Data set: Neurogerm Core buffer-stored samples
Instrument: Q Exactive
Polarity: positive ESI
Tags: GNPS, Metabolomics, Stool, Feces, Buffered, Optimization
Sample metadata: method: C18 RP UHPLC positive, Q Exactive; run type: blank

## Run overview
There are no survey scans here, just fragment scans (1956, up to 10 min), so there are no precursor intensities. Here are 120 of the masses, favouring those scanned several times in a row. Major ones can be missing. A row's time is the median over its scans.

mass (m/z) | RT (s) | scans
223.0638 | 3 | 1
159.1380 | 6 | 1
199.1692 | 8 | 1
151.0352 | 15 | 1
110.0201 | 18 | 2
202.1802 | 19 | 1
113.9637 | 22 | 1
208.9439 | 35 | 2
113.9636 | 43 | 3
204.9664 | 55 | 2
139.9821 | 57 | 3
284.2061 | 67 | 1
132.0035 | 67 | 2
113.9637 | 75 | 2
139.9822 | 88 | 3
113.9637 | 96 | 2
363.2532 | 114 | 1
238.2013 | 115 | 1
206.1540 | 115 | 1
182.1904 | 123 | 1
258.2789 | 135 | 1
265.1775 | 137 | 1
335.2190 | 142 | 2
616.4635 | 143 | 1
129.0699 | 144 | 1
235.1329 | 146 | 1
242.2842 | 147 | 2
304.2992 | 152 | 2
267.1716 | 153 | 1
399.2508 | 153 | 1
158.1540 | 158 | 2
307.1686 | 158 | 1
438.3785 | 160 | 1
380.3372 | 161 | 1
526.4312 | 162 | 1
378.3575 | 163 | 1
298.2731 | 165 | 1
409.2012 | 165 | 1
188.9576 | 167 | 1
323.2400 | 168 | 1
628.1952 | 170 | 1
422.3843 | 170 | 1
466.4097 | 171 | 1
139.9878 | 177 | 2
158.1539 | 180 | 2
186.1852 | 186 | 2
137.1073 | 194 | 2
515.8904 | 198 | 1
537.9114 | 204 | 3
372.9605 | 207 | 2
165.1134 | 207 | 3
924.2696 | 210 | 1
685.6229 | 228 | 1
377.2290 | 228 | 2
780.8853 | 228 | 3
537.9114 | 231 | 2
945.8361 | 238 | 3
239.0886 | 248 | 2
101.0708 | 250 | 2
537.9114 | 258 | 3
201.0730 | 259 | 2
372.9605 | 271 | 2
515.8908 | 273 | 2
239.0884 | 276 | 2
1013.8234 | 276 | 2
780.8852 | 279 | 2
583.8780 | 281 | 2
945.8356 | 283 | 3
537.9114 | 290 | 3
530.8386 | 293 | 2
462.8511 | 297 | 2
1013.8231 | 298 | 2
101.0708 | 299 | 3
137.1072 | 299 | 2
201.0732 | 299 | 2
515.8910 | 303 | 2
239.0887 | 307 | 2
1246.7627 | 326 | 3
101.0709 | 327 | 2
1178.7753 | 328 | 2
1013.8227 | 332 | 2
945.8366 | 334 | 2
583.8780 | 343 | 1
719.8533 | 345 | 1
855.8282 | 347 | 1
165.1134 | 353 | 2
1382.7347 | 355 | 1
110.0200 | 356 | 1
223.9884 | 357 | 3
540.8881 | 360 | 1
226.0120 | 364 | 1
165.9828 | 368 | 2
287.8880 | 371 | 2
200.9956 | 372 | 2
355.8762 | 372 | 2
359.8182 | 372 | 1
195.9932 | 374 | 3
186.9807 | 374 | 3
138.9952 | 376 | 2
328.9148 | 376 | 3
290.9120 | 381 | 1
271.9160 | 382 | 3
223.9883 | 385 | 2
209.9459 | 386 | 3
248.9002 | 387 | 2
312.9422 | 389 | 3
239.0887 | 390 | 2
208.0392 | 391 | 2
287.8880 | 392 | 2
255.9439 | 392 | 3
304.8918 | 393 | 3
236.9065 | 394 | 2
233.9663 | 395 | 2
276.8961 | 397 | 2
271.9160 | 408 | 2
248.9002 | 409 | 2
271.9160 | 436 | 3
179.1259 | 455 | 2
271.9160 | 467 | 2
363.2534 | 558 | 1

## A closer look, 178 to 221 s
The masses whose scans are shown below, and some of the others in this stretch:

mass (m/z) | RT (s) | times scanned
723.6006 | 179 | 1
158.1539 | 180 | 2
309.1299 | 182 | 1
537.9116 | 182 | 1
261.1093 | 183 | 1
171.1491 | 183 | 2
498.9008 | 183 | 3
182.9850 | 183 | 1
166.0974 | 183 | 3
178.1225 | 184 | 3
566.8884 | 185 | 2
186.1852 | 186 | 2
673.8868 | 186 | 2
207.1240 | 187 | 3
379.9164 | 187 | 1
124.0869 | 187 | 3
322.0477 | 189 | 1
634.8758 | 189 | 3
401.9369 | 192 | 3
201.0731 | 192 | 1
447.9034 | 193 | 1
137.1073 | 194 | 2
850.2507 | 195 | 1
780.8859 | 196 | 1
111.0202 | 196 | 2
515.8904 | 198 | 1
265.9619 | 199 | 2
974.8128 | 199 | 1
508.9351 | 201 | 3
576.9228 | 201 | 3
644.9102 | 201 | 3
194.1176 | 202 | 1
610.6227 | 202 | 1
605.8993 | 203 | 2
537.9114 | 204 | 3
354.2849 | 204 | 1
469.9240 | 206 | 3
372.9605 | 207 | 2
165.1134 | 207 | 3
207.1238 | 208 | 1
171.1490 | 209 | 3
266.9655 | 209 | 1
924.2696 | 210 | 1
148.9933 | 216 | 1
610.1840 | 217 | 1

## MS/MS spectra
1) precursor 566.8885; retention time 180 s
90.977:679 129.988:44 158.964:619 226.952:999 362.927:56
Reads as salt cluster ion. (p = 0.80)

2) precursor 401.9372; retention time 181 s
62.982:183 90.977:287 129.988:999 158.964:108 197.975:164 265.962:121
Reads as inorganic or metal-containing ion. (p = 0.80)

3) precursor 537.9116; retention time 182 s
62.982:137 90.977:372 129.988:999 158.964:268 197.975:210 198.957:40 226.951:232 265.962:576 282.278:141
Reads as inorganic or metal-containing ion. (p = 0.80)

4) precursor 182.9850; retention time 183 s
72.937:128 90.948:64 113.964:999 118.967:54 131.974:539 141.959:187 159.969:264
Reads as inorganic or metal-containing ion. (p = 0.80)

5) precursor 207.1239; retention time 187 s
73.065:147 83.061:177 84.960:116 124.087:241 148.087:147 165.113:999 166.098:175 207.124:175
C10H15N4O+; most likely C10H14N4O as [M+H]+. No structure assigned. (p = 0.79).
Peak formulas, by exact mass:
207.124: C10H15N4O+ precursor
166.098: C8H12N3O+ (C2H3N lost)
165.113: C8H13N4+ (C2H2O lost)
148.087: C8H10N3+ (C2H5NO lost)
124.087: C6H10N3+ (C4H5NO lost)
83.061: C4H7N2+
73.065: C4H9O+

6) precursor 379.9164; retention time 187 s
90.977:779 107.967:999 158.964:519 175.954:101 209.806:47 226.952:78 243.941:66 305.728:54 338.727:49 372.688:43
Reads as inorganic or metal-containing ion. (p = 0.80)

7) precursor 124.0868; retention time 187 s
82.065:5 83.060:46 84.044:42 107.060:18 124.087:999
Composition C6H10N3+; not identified further. (p = 1.00). Likely class: Diazines.
Peak formulas, by exact mass:
124.087: C6H10N3+ precursor
107.060: C6H7N2+ (NH3 lost)
83.060: C4H7N2+ (C2H3N lost)
82.065: C5H8N+ (CH2N2 lost)

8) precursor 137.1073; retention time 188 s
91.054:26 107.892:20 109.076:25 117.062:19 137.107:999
C8H13N2+; most likely C8H12N2 as [M+H]+. No structure assigned. (p = 0.90).
Peak formulas, by exact mass:
137.107: C8H13N2+ precursor
109.076: C6H9N2+ (C2H4 lost)
91.054: C7H7+ (CH6N2 lost)
Structure candidates for C8H12N2 [M+H]+, most likely first:
14% 1,2,5,6,7,8-hexahydroquinazoline, C1=NCNC2=C1CCCC2
6% N-ethyl-3-ethylidene-1H-pyrrol-2-imine, CC=C1C=CNC1=NCC
6% 2,3,5,6,7,8-hexahydrophthalazine, C1=C2CCCCC2=CNN1
74% other

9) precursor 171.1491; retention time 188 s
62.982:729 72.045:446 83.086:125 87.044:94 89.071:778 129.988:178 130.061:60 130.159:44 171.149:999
C9H19N2O+; most likely C9H18N2O as [M+H]+. No structure assigned. (p = 0.95).
Peak formulas, by exact mass:
171.149: C9H19N2O+ precursor
89.071: C3H9N2O+ (C6H10 lost)
83.086: C6H11+ (C3H8N2O lost)
72.045: C3H6NO+ (C6H13N lost)
Structure candidates for C9H18N2O [M+H]+, most likely first:
16% 3-Cyclohexyl-1,1-dimethylurea, CN(C)C(=O)NC1CCCCC1
84% other

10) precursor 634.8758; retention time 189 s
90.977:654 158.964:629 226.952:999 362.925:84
Reads as salt cluster ion. (p = 0.80)

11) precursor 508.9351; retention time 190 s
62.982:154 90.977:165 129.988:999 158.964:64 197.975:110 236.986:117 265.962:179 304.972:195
Reads as inorganic or metal-containing ion. (p = 0.80)

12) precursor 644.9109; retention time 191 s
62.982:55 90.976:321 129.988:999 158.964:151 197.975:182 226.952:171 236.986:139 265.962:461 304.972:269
Reads as inorganic or metal-containing ion. (p = 0.80)

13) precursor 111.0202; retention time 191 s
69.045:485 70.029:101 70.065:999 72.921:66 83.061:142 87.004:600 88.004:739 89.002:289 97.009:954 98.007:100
Unknown.

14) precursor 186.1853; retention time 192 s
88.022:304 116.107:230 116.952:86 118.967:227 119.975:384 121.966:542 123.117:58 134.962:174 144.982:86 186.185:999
C11H24NO+; most likely C11H23NO as [M+H]+. No structure assigned.

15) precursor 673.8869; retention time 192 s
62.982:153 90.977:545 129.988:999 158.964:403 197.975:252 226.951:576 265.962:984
Reads as inorganic or metal-containing ion. (p = 0.80)

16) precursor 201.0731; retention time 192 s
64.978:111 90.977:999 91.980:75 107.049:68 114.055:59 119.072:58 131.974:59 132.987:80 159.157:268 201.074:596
Not annotated.

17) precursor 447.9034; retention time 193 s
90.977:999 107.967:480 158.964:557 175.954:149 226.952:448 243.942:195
Reads as inorganic or metal-containing ion. (p = 0.80)

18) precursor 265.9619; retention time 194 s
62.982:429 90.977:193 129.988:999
Reads as inorganic or metal-containing ion. (p = 0.80)

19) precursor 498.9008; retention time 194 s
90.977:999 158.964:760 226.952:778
Reads as salt cluster ion. (p = 0.96)

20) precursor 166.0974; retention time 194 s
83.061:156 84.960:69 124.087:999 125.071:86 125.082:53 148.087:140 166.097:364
C8H12N3O+; most likely C8H11N3O as [M+H]+. No structure assigned. (p = 0.88).
Peak formulas, by exact mass:
166.097: C8H12N3O+ precursor
148.087: C8H10N3+ (H2O lost)
125.071: C6H9N2O+ (C2H3N lost)
124.087: C6H10N3+ (C2H2O lost)
83.061: C4H7N2+ (C4H5NO lost)
Structure candidates for C8H11N3O [M+H]+, most likely first:
9% N-(2,5-dimethylpyrimidin-4-yl)acetamide, CC(=O)Nc1nc(C)ncc1C (in silico)
4% CC(=O)Nc1cnc(C)nc1C (in silico)
4% CC(=O)Nc1nc(C)cnc1C (in silico)
83% other

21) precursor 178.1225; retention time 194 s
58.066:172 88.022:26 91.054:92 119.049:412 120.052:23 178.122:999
Composition C11H16NO+; not identified further. (p = 1.00).
Peak formulas, by exact mass:
178.122: C11H16NO+ precursor
119.049: C8H7O+ (C3H9N lost)
91.054: C7H7+ (C4H9NO lost)
58.066: C3H8N+
Structure candidates for C11H16NO [M]+, most likely first:
34% (3-formylphenyl)methyl-trimethylazanium, C[N+](C)(C)Cc1cccc(C=O)c1
27% (2-formylphenyl)methyl-trimethylazanium, C[N+](C)(C)Cc1ccccc1C=O
16% trimethyl(phenacyl)azanium, C[N+](C)(C)CC(=O)c1ccccc1
4% (4-formylphenyl)methyl-trimethylazanium, C[N+](C)(C)Cc1ccc(C=O)cc1
19% other

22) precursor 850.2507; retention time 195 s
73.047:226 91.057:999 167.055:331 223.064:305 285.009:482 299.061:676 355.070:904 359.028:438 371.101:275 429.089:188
Reads as siloxane background ion. (p = 0.95)

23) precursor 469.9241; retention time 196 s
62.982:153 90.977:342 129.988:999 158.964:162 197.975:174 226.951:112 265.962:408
Reads as inorganic or metal-containing ion. (p = 0.80)

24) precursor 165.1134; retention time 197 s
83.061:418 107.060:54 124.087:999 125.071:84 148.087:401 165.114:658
Composition C8H13N4+; not identified further. (p = 1.00).
Peak formulas, by exact mass:
165.114: C8H13N4+ precursor
148.087: C8H10N3+ (NH3 lost)
124.087: C6H10N3+ (C2H3N lost)
107.060: C6H7N2+ (C2H6N2 lost)
83.061: C4H7N2+ (C4H6N2 lost)

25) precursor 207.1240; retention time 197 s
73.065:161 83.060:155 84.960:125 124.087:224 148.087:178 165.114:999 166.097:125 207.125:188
Composition C10H15N4O+; not identified further. (p = 0.99).
Peak formulas, by exact mass:
207.125: C10H15N4O+ precursor
166.097: C8H12N3O+ (C2H3N lost)
165.114: C8H13N4+ (C2H2O lost)
148.087: C8H10N3+ (C2H5NO lost)
124.087: C6H10N3+ (C4H5NO lost)
83.060: C4H7N2+
73.065: C4H9O+

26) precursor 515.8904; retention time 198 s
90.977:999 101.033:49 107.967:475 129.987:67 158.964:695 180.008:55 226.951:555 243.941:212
Reads as inorganic or metal-containing ion. (p = 0.80)

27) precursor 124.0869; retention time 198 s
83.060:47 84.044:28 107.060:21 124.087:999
Composition C6H10N3+; not identified further. (p = 1.00). Likely class: Diazines.
Peak formulas, by exact mass:
124.087: C6H10N3+ precursor
107.060: C6H7N2+ (NH3 lost)
83.060: C4H7N2+ (C2H3N lost)

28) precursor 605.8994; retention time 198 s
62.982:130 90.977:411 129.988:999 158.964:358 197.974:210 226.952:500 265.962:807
Reads as inorganic or metal-containing ion. (p = 0.80)

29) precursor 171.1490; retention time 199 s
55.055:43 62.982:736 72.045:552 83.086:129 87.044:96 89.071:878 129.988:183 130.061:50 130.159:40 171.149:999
C9H19N2O+; most likely C9H18N2O as [M+H]+. No structure assigned. (p = 0.95).
Peak formulas, by exact mass:
171.149: C9H19N2O+ precursor
89.071: C3H9N2O+ (C6H10 lost)
83.086: C6H11+ (C3H8N2O lost)
72.045: C3H6NO+ (C6H13N lost)
55.055: C4H7+
Structure candidates for C9H18N2O [M+H]+, most likely first:
16% 3-Cyclohexyl-1,1-dimethylurea, CN(C)C(=O)NC1CCCCC1
84% other

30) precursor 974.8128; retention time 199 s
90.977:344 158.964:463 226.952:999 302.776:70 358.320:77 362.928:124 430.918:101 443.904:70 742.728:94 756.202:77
Reads as salt cluster ion. (p = 0.88)

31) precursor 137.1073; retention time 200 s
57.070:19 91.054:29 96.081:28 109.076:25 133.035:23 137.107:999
Composition C8H13N2+; not identified further. (p = 1.00).
Peak formulas, by exact mass:
137.107: C8H13N2+ precursor
109.076: C6H9N2+ (C2H4 lost)
96.081: C6H10N+ (C2H3N lost)
91.054: C7H7+ (CH6N2 lost)
57.070: C4H9+ (C4H4N2 lost)

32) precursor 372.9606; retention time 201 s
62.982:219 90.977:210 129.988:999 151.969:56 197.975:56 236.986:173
Reads as inorganic or metal-containing ion. (p = 0.80)

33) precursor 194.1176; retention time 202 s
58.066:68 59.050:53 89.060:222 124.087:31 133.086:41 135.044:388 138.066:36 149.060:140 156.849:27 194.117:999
Composition C11H16NO2+; not identified further. (p = 0.99).
Peak formulas, by exact mass:
194.117: C11H16NO2+ precursor
149.060: C9H9O2+ (C2H7N lost)
135.044: C8H7O2+ (C3H9N lost)
59.050: C3H7O+
58.066: C3H8N+
Structure candidates, most likely first:
22% (3-carboxyphenyl)methyl-trimethylazanium, C[N+](C)(C)Cc1cccc(C(=O)O)c1 as [M]+
17% (4-carboxyphenyl)methyl-trimethylazanium, C[N+](C)(C)Cc1ccc(C(=O)O)cc1 as [M]+
11% 1,3-Benzodioxolylbutanamine, CCC(N)Cc1ccc2c(c1)OCO2 as [M+H]+
3% C[N+](C)(C)CC(=O)c1ccc(O)cc1 as [M]+ (in silico)
47% other

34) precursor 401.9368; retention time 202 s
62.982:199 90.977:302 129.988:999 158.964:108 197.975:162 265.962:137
Reads as inorganic or metal-containing ion. (p = 0.80)

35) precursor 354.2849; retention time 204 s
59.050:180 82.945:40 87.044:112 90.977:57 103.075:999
C17H40NO6+; most likely C17H36O6 as [M+NH4]+. No structure assigned. (p = 0.92).
Peak formulas, by exact mass:
103.075: C5H11O2+
87.044: C4H7O2+
59.050: C3H7O+
Structure candidates for C17H36O6 [M+NH4]+, most likely first:
24% CCCCOCCOCCOCOCCOCCOCCCC
76% other

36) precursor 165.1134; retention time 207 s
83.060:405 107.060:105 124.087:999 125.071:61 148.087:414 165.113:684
Composition C8H13N4+; not identified further. (p = 1.00).
Peak formulas, by exact mass:
165.113: C8H13N4+ precursor
148.087: C8H10N3+ (NH3 lost)
124.087: C6H10N3+ (C2H3N lost)
107.060: C6H7N2+ (C2H6N2 lost)
83.060: C4H7N2+ (C4H6N2 lost)

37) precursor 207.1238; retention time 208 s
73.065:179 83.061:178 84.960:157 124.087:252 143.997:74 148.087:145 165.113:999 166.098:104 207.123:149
Composition C10H15N4O+; not identified further. (p = 0.99).
Peak formulas, by exact mass:
207.123: C10H15N4O+ precursor
166.098: C8H12N3O+ (C2H3N lost)
165.113: C8H13N4+ (C2H2O lost)
148.087: C8H10N3+ (C2H5NO lost)
124.087: C6H10N3+ (C4H5NO lost)
83.061: C4H7N2+
73.065: C4H9O+

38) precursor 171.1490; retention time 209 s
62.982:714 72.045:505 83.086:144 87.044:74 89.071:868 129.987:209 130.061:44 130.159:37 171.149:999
C9H19N2O+; most likely C9H18N2O as [M+H]+. No structure assigned. (p = 0.95).
Peak formulas, by exact mass:
171.149: C9H19N2O+ precursor
89.071: C3H9N2O+ (C6H10 lost)
83.086: C6H11+ (C3H8N2O lost)
72.045: C3H6NO+ (C6H13N lost)
Structure candidates for C9H18N2O [M+H]+, most likely first:
16% 3-Cyclohexyl-1,1-dimethylurea, CN(C)C(=O)NC1CCCCC1
84% other

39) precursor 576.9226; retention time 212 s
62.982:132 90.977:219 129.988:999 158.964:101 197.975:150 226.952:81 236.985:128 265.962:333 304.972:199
Reads as inorganic or metal-containing ion. (p = 0.80)

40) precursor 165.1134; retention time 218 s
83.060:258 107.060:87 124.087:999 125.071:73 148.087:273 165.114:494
Composition C8H13N4+; not identified further. (p = 1.00).
Peak formulas, by exact mass:
165.114: C8H13N4+ precursor
148.087: C8H10N3+ (NH3 lost)
124.087: C6H10N3+ (C2H3N lost)
107.060: C6H7N2+ (C2H6N2 lost)
83.060: C4H7N2+ (C4H6N2 lost)

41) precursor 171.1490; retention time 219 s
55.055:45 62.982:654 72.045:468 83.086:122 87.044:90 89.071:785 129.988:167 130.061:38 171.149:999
C9H19N2O+; most likely C9H18N2O as [M+H]+. No structure assigned. (p = 0.95).
Peak formulas, by exact mass:
171.149: C9H19N2O+ precursor
89.071: C3H9N2O+ (C6H10 lost)
83.086: C6H11+ (C3H8N2O lost)
72.045: C3H6NO+ (C6H13N lost)
55.055: C4H7+
Structure candidates for C9H18N2O [M+H]+, most likely first:
16% 3-Cyclohexyl-1,1-dimethylurea, CN(C)C(=O)NC1CCCCC1
84% other

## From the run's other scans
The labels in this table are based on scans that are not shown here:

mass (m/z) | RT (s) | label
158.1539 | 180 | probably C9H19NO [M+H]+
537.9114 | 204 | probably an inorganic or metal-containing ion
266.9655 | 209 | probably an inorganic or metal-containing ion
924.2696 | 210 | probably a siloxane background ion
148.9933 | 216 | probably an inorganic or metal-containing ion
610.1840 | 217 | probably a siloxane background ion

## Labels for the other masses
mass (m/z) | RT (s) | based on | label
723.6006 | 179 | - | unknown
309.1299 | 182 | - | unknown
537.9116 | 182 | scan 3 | probably an inorganic or metal-containing ion
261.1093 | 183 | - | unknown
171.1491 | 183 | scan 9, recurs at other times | probably C9H18N2O [M+H]+ (perhaps background, or a peak's tail)
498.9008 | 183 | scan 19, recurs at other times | probably a salt cluster ion (perhaps background, or a peak's tail)
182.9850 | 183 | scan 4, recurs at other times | probably an inorganic or metal-containing ion (perhaps background, or a peak's tail)
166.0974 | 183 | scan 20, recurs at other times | probably C8H11N3O [M+H]+ (perhaps background, or a peak's tail)
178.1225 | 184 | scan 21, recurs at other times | C11H16NO+ (perhaps background, or a peak's tail)
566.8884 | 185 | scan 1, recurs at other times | probably a salt cluster ion (perhaps background, or a peak's tail)
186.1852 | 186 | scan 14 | probably C11H23NO [M+H]+
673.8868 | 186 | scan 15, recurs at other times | probably an inorganic or metal-containing ion (perhaps background, or a peak's tail)
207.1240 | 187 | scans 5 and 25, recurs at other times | probably C10H14N4O [M+H]+ (perhaps background, or a peak's tail)
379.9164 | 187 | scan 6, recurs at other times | probably an inorganic or metal-containing ion (perhaps background, or a peak's tail)
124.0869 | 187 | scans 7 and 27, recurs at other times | C6H10N3+ (perhaps background, or a peak's tail)
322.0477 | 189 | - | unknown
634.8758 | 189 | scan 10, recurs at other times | probably a salt cluster ion (perhaps background, or a peak's tail)
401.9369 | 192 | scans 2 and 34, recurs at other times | probably an inorganic or metal-containing ion (perhaps background, or a peak's tail)
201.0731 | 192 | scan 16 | unknown
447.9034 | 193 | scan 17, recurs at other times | probably an inorganic or metal-containing ion (perhaps background, or a peak's tail)
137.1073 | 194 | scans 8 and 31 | probably C8H12N2 [M+H]+
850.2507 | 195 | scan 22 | probably a siloxane background ion
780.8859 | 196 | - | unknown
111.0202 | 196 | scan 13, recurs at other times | unknown (perhaps background, or a peak's tail)
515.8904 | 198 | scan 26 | probably an inorganic or metal-containing ion
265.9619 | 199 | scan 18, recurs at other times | probably an inorganic or metal-containing ion (perhaps background, or a peak's tail)
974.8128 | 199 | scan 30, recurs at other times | probably a salt cluster ion (perhaps background, or a peak's tail)
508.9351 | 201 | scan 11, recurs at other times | probably an inorganic or metal-containing ion (perhaps background, or a peak's tail)
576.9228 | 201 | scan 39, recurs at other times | probably an inorganic or metal-containing ion (perhaps background, or a peak's tail)
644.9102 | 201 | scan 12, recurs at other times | probably an inorganic or metal-containing ion (perhaps background, or a peak's tail)
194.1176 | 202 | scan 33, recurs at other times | C11H16NO2+ (perhaps background, or a peak's tail)
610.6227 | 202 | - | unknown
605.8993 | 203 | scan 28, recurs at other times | probably an inorganic or metal-containing ion (perhaps background, or a peak's tail)
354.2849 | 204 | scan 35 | probably C17H36O6 [M+NH4]+
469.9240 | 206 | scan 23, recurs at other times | probably an inorganic or metal-containing ion (perhaps background, or a peak's tail)
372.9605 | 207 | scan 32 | probably an inorganic or metal-containing ion
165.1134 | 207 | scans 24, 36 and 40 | C8H13N4+
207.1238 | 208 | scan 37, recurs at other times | C10H15N4O+ (perhaps background, or a peak's tail)
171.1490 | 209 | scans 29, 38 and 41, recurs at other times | probably C9H18N2O [M+H]+ (perhaps background, or a peak's tail)